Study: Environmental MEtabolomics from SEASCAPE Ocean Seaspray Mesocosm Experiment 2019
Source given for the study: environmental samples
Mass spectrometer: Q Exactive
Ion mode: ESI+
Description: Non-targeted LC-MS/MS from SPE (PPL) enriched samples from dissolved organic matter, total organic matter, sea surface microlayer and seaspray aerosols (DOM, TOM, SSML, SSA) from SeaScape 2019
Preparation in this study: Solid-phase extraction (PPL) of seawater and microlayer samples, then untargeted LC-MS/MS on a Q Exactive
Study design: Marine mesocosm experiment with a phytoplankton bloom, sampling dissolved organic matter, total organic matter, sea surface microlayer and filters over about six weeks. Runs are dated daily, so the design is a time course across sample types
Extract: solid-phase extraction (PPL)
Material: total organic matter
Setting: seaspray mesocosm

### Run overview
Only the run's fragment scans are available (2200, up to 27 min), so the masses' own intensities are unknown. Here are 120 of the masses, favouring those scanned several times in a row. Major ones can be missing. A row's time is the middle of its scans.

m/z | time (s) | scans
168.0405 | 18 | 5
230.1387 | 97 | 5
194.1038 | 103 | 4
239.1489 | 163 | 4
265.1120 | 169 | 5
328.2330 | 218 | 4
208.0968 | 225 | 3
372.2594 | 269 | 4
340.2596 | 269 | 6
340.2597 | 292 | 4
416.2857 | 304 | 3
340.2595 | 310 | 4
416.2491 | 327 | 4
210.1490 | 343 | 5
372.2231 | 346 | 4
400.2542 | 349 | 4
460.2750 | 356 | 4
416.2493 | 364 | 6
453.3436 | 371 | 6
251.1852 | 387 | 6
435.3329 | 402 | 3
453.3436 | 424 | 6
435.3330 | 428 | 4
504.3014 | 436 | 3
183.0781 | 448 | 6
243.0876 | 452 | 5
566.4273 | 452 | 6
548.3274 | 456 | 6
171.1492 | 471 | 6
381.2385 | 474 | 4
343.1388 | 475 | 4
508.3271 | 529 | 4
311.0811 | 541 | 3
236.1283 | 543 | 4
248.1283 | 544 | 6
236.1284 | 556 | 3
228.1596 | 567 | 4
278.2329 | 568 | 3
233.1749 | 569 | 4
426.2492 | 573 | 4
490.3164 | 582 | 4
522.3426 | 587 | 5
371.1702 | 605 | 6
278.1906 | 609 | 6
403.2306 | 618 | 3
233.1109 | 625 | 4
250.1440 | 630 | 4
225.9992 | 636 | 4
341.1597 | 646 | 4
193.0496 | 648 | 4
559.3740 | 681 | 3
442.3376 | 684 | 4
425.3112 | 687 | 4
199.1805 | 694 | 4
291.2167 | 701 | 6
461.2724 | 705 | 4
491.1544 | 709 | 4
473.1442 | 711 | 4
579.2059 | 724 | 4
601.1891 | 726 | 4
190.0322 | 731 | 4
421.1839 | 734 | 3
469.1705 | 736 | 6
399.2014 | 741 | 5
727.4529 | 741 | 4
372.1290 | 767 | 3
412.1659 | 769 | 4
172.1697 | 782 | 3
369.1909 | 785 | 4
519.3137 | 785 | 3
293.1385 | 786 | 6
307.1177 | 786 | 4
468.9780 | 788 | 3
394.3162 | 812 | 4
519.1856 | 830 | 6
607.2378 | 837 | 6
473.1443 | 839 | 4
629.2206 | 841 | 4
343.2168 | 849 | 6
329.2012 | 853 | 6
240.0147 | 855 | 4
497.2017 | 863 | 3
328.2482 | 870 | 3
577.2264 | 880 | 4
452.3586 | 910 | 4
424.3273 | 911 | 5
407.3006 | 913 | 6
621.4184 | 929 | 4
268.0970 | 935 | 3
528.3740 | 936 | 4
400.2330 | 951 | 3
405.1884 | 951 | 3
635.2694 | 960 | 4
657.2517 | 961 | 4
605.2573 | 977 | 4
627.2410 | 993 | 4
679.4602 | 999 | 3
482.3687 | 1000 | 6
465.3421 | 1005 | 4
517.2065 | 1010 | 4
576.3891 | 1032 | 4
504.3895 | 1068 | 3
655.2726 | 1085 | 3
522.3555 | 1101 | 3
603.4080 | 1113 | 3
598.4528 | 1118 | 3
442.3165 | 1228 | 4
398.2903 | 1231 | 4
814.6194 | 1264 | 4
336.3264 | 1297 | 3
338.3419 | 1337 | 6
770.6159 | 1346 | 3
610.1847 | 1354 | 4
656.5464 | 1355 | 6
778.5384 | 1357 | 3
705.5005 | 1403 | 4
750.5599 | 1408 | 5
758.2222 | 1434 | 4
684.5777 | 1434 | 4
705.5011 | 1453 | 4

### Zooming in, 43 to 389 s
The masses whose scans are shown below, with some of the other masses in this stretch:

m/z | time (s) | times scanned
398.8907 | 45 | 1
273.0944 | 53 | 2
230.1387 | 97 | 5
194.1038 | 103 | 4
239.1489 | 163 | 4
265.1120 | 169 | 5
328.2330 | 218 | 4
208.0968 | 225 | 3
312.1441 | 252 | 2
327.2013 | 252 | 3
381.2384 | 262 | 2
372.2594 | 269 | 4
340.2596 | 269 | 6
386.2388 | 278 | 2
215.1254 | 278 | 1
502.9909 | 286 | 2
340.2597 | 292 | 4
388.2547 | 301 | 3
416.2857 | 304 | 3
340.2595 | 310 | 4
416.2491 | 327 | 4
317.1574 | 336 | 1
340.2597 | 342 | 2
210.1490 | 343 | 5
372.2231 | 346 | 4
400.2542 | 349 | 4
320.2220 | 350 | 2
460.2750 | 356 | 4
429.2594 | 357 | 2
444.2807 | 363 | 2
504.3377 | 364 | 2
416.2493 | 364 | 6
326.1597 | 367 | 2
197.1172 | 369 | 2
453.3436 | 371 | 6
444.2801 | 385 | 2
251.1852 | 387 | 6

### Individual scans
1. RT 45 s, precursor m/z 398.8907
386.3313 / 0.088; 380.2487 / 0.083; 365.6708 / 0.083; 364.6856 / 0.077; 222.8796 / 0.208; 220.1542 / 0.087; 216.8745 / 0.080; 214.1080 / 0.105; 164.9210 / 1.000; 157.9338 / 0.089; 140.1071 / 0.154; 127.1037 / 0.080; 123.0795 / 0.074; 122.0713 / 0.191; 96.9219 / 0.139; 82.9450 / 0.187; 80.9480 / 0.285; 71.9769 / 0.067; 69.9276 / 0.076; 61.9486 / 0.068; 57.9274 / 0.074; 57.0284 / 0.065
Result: Likely inorganic or metal-containing ion.

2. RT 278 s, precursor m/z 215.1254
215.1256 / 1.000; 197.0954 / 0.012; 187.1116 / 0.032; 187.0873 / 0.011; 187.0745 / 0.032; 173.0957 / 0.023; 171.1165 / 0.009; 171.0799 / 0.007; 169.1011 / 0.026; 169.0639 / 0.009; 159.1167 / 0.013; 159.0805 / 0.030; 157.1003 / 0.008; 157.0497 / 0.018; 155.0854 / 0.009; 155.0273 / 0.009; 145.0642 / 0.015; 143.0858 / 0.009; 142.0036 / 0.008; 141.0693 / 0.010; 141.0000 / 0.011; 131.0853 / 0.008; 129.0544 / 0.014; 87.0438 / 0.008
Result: Unknown.

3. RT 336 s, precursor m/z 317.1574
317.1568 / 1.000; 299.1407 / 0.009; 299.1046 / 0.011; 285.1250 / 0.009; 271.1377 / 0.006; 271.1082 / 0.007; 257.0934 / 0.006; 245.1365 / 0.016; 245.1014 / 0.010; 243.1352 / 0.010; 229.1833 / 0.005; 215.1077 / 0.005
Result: The ion is C13H26NaO7+. This ion alone may not settle the call.

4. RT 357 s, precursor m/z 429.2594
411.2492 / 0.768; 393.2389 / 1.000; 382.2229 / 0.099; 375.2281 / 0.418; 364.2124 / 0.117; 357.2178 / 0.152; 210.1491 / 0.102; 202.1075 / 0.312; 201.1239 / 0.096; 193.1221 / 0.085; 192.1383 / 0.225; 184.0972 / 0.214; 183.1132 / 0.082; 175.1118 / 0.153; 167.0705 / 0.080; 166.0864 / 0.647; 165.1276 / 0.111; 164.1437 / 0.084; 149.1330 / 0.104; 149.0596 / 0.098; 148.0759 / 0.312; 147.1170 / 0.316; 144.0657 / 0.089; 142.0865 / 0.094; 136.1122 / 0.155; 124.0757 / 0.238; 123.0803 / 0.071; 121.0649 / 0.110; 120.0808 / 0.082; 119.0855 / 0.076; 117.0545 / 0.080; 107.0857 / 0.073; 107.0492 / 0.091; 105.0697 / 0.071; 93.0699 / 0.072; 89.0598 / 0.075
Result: C21H37N2O7+; most likely C21H36N2O7 as [M+H]+. No structure assigned.
Annotated peaks:
  89.0598 = C4H9O2+
  93.0699 = C7H9+
  105.0697 = C8H9+
  107.0492 = C7H7O+
  107.0857 = C8H11+
  117.0545 = C5H9O3+
  119.0855 = C9H11+
  120.0808 = C8H10N+
  121.0649 = C8H9O+
  123.0803 = C8H11O+
  124.0757 = C7H10NO+
  136.1122 = C9H14N+
  142.0865 = C7H12NO2+
  144.0657 = C6H10NO3+
  147.1170 = C11H15+
  148.0759 = C9H10NO+
  149.0596 = C9H9O2+
  149.1330 = C11H17+
  164.1437 = C11H18N+
  165.1276 = C11H17O+
  166.0864 = C9H12NO2+
  167.0705 = C9H11O3+
  175.1118 = C12H15O+
  183.1132 = C9H15N2O2+
  184.0972 = C9H14NO3+
  192.1383 = C12H18NO+
  193.1221 = C12H17O2+
  201.1239 = C9H17N2O3+
  202.1075 = C9H16NO4+
  210.1491 = C12H20NO2+
  357.2178 = C21H29N2O3+
  364.2124 = C20H30NO5+
  375.2281 = C21H31N2O4+
  382.2229 = C20H32NO6+
  393.2389 = C21H33N2O5+
  411.2492 = C21H35N2O6+

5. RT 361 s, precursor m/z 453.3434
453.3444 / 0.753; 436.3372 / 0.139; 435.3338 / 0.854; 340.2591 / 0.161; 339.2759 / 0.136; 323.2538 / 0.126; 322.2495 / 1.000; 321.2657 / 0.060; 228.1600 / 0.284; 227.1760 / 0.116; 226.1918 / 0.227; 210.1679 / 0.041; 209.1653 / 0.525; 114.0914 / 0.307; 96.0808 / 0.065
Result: The ion is C24H45N4O4+. Likely class: Lactams.
Annotated peaks:
  96.0808 = C6H10N+
  114.0914 = C6H12NO+
  209.1653 = C12H21N2O+
  226.1918 = C12H24N3O+
  227.1760 = C12H23N2O2+
  228.1600 = C12H22NO3+
  321.2657 = C18H33N4O+
  322.2495 = C18H32N3O2+
  339.2759 = C18H35N4O2+
  340.2591 = C18H34N3O3+
  435.3338 = C24H43N4O3+
  453.3444 = precursor

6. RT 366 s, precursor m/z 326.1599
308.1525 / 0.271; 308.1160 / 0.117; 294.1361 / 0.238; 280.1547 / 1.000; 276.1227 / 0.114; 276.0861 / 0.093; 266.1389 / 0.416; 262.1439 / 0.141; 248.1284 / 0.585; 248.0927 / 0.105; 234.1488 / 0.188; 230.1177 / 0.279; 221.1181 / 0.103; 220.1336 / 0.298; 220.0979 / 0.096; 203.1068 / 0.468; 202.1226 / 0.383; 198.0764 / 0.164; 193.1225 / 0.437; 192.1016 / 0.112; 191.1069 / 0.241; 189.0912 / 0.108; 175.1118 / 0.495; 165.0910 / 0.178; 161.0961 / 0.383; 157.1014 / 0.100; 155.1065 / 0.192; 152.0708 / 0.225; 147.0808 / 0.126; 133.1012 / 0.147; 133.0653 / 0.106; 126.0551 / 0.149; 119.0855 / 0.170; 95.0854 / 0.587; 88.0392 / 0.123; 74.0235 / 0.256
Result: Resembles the [M+H]+ spectrum of 3-Pyrrolidineacetic acid, 2-carboxy-4-[(1Z,3E,5R)-5-carboxy-1-methyl-1,3-hexadien-1-yl]-, (2S,3S,4S)- (CC(=CC=CC(C)C(=O)O)C1CNC(C(=O)O)C1CC(=O)O, m/z 312.1442); the precursor differs by +CH2. 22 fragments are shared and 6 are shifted. Formula C16H23NO6, [M+H]+. The link is tentative.
Annotated peaks:
  88.0392 = C3H6NO2+
  95.0854 = C7H11+
  119.0855 = C9H11+
  126.0551 = C6H8NO2+
  133.0653 = C9H9O+
  133.1012 = C10H13+
  147.0808 = C10H11O+
  152.0708 = C8H10NO2+
  155.1065 = C9H15O2+
  157.1014 = C12H13+
  161.0961 = C11H13O+
  165.0910 = C10H13O2+
  175.1118 = C12H15O+
  189.0912 = C12H13O2+
  191.1069 = C12H15O2+
  192.1016 = C11H14NO2+
  193.1225 = C12H17O2+
  198.0764 = C9H12NO4+
  202.1226 = C13H16NO+
  203.1068 = C13H15O2+
  220.1336 = C13H18NO2+
  221.1181 = C13H17O3+
  230.1177 = C14H16NO2+
  234.1488 = C14H20NO2+
  248.1284 = C14H18NO3+
  262.1439 = C15H20NO3+
  266.1389 = C14H20NO4+
  276.1227 = C15H18NO4+
  280.1547 = C15H22NO4+

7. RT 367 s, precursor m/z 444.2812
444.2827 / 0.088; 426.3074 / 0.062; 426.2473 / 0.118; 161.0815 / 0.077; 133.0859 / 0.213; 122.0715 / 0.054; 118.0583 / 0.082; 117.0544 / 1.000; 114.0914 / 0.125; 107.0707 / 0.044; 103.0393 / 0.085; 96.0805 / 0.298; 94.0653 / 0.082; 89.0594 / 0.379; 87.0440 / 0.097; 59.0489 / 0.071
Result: The ion is C19H42NO10+. Likely class: Carboxylic acids and derivatives.
Annotated peaks:
  59.0489 = C3H7O+
  87.0440 = C4H7O2+
  89.0594 = C4H9O2+
  103.0393 = C4H7O3+
  107.0707 = C4H11O3+
  117.0544 = C5H9O3+
  133.0859 = C6H13O3+
  161.0815 = C7H13O4+
  444.2827 = precursor

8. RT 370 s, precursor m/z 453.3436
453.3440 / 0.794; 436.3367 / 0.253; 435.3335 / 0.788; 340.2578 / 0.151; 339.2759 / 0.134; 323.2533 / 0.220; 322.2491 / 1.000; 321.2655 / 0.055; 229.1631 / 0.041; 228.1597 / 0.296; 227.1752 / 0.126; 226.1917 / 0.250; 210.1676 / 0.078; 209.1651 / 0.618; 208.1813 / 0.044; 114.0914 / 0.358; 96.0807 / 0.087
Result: The ion is C24H45N4O4+.
Annotated peaks:
  96.0807 = C6H10N+
  114.0914 = C6H12NO+
  208.1813 = C12H22N3+
  209.1651 = C12H21N2O+
  226.1917 = C12H24N3O+
  227.1752 = C12H23N2O2+
  228.1597 = C12H22NO3+
  321.2655 = C18H33N4O+
  322.2491 = C18H32N3O2+
  339.2759 = C18H35N4O2+
  435.3335 = C24H43N4O3+
  453.3440 = precursor

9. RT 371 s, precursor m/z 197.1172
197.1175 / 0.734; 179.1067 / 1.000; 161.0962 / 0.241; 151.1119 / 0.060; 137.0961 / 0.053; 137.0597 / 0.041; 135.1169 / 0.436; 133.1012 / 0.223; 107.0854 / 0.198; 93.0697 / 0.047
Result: C11H16O3, seen as [M+H]+. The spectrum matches Loliolide, CC1(C)CC(O)CC2(C)OC(=O)C=C12 (MSI level 2).
Annotated peaks:
  93.0697 = C7H9+
  107.0854 = C8H11+
  133.1012 = C10H13+
  135.1169 = C10H15+
  137.0597 = C8H9O2+
  137.0961 = C9H13O+
  151.1119 = C10H15O+
  161.0962 = C11H13O+
  179.1067 = C11H15O2+
  197.1175 = precursor

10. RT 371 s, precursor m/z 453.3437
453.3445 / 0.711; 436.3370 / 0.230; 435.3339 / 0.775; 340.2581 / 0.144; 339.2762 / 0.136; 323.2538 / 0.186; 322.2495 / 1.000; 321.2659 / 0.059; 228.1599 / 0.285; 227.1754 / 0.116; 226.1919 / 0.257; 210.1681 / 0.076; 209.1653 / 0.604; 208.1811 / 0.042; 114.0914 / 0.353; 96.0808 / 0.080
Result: The ion is C24H45N4O4+.
Annotated peaks:
  96.0808 = C6H10N+
  114.0914 = C6H12NO+
  208.1811 = C12H22N3+
  209.1653 = C12H21N2O+
  226.1919 = C12H24N3O+
  227.1754 = C12H23N2O2+
  228.1599 = C12H22NO3+
  322.2495 = C18H32N3O2+
  339.2762 = C18H35N4O2+
  435.3339 = C24H43N4O3+
  453.3445 = precursor

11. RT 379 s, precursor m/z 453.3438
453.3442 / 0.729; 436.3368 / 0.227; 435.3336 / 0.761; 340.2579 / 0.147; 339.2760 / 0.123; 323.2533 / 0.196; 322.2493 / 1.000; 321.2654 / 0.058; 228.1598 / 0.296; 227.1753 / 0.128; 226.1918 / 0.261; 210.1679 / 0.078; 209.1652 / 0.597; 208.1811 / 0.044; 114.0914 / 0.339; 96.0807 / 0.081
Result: The ion is C24H45N4O4+.
Annotated peaks:
  96.0807 = C6H10N+
  114.0914 = C6H12NO+
  208.1811 = C12H22N3+
  209.1652 = C12H21N2O+
  226.1918 = C12H24N3O+
  227.1753 = C12H23N2O2+
  228.1598 = C12H22NO3+
  321.2654 = C18H33N4O+
  322.2493 = C18H32N3O2+
  339.2760 = C18H35N4O2+
  435.3336 = C24H43N4O3+
  453.3442 = precursor

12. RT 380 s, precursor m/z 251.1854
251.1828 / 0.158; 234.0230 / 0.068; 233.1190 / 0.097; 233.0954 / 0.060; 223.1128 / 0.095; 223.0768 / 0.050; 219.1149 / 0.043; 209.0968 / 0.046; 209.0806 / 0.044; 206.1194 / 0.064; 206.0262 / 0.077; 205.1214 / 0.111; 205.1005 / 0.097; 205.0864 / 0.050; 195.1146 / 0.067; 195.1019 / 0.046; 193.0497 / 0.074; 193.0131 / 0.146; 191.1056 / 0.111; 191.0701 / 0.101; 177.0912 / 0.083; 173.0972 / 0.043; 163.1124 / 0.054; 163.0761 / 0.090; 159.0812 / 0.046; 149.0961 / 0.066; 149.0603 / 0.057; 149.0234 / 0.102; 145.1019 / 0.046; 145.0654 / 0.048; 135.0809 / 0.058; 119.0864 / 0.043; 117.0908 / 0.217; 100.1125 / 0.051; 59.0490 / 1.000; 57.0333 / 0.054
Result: C12H27O5+; most likely C12H26O5 as [M+H]+. No structure assigned. Likely class: Organooxygen compounds.
Annotated peaks:
  57.0333 = C3H5O+
  59.0490 = C3H7O+
  117.0908 = C6H13O2+
  119.0864 = C9H11+
  135.0809 = C9H11O+
  149.0961 = C10H13O+
  163.1124 = C11H15O+
  251.1828 = precursor
Ranked candidates for C12H26O5 [M+H]+:
  Tetrapropylene glycol, CC(O)COC(C)COC(C)COC(C)CO: 0.48
  CC(O)COC(C)COCC(C)OCC(C)O: 0.05
  none of these: 0.47

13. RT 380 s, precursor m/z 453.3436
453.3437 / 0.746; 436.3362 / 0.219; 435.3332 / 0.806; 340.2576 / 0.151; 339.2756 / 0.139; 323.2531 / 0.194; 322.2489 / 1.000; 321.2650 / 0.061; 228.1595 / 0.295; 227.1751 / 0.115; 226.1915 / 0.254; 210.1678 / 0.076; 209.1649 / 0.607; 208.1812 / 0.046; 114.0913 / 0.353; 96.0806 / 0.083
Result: The ion is C24H45N4O4+.
Annotated peaks:
  96.0806 = C6H10N+
  114.0913 = C6H12NO+
  208.1812 = C12H22N3+
  209.1649 = C12H21N2O+
  226.1915 = C12H24N3O+
  227.1751 = C12H23N2O2+
  228.1595 = C12H22NO3+
  321.2650 = C18H33N4O+
  322.2489 = C18H32N3O2+
  339.2756 = C18H35N4O2+
  435.3332 = C24H43N4O3+
  453.3437 = precursor

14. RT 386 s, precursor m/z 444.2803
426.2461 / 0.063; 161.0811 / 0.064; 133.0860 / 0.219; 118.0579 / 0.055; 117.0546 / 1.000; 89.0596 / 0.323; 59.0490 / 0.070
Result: C19H42NO10+; most likely C19H38O10 as [M+NH4]+. No structure assigned. Likely class: Carboxylic acids and derivatives.
Annotated peaks:
  59.0490 = C3H7O+
  89.0596 = C4H9O2+
  117.0546 = C5H9O3+
  133.0860 = C6H13O3+
  161.0811 = C7H13O4+

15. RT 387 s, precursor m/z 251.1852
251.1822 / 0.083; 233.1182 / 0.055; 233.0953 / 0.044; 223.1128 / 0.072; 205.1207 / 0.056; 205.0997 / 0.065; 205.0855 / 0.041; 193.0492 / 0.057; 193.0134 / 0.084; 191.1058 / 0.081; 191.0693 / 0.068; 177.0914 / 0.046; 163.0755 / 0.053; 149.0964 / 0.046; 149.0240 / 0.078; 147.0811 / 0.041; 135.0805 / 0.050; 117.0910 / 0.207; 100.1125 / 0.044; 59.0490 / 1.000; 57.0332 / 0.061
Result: C12H27O5+; most likely C12H26O5 as [M+H]+. No structure assigned.
Annotated peaks:
  57.0332 = C3H5O+
  59.0490 = C3H7O+
  117.0910 = C6H13O2+
  135.0805 = C9H11O+
  149.0964 = C10H13O+
Ranked candidates for C12H26O5 [M+H]+:
  Tetrapropylene glycol, CC(O)COC(C)COC(C)COC(C)CO: 0.50
  CC(O)COC(C)COCC(C)OCC(C)O: 0.04
  none of these: 0.46

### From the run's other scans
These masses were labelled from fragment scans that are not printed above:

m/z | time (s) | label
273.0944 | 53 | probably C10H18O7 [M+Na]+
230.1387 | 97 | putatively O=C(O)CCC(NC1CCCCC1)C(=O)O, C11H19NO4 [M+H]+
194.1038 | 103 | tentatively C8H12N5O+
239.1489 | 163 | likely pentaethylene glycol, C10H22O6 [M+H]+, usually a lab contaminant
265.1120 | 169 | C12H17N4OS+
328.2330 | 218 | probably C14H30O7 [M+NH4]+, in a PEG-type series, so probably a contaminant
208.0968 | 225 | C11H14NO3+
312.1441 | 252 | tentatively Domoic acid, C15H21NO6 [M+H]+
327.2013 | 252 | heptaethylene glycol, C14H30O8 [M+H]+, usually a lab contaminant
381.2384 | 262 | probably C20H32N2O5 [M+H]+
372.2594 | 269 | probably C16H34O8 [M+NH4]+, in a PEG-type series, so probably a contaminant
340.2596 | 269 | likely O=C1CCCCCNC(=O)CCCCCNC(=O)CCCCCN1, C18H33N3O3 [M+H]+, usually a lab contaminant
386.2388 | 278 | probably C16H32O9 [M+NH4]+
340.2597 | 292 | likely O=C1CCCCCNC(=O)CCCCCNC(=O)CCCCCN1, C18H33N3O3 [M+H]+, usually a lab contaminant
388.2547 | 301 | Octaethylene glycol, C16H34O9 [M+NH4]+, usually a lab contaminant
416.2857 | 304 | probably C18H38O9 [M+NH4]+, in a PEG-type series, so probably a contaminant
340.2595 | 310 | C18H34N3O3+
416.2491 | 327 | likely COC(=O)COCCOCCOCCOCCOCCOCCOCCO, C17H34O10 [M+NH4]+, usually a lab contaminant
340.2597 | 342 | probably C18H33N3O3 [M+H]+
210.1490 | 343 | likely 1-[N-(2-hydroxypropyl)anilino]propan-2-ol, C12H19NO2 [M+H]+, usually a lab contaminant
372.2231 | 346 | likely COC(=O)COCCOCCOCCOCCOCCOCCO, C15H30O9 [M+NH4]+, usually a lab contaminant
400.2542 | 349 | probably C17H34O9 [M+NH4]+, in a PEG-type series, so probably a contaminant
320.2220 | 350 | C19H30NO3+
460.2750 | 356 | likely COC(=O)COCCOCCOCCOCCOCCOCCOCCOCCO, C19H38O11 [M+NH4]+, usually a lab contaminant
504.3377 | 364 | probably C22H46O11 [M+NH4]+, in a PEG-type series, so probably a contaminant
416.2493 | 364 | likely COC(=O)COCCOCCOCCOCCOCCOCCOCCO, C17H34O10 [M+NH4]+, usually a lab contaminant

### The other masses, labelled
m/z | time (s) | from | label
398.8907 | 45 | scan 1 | probably an inorganic or metal-containing ion
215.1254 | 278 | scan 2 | unassigned
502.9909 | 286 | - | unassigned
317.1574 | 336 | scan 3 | probably C13H26NaO7+
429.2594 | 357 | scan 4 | probably C21H36N2O7 [M+H]+
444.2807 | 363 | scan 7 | C19H42NO10+, in a PEG-type series, so probably a contaminant
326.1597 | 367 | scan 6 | probably C16H23NO6 [M+H]+
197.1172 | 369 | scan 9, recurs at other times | putatively Loliolide, C11H16O3 [M+H]+ (perhaps background, or a peak's tail)
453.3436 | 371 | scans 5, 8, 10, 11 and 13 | C24H45N4O4+
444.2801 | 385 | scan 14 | probably C19H38O10 [M+NH4]+, in a PEG-type series, so probably a contaminant
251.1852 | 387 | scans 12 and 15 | probably C12H26O5 [M+H]+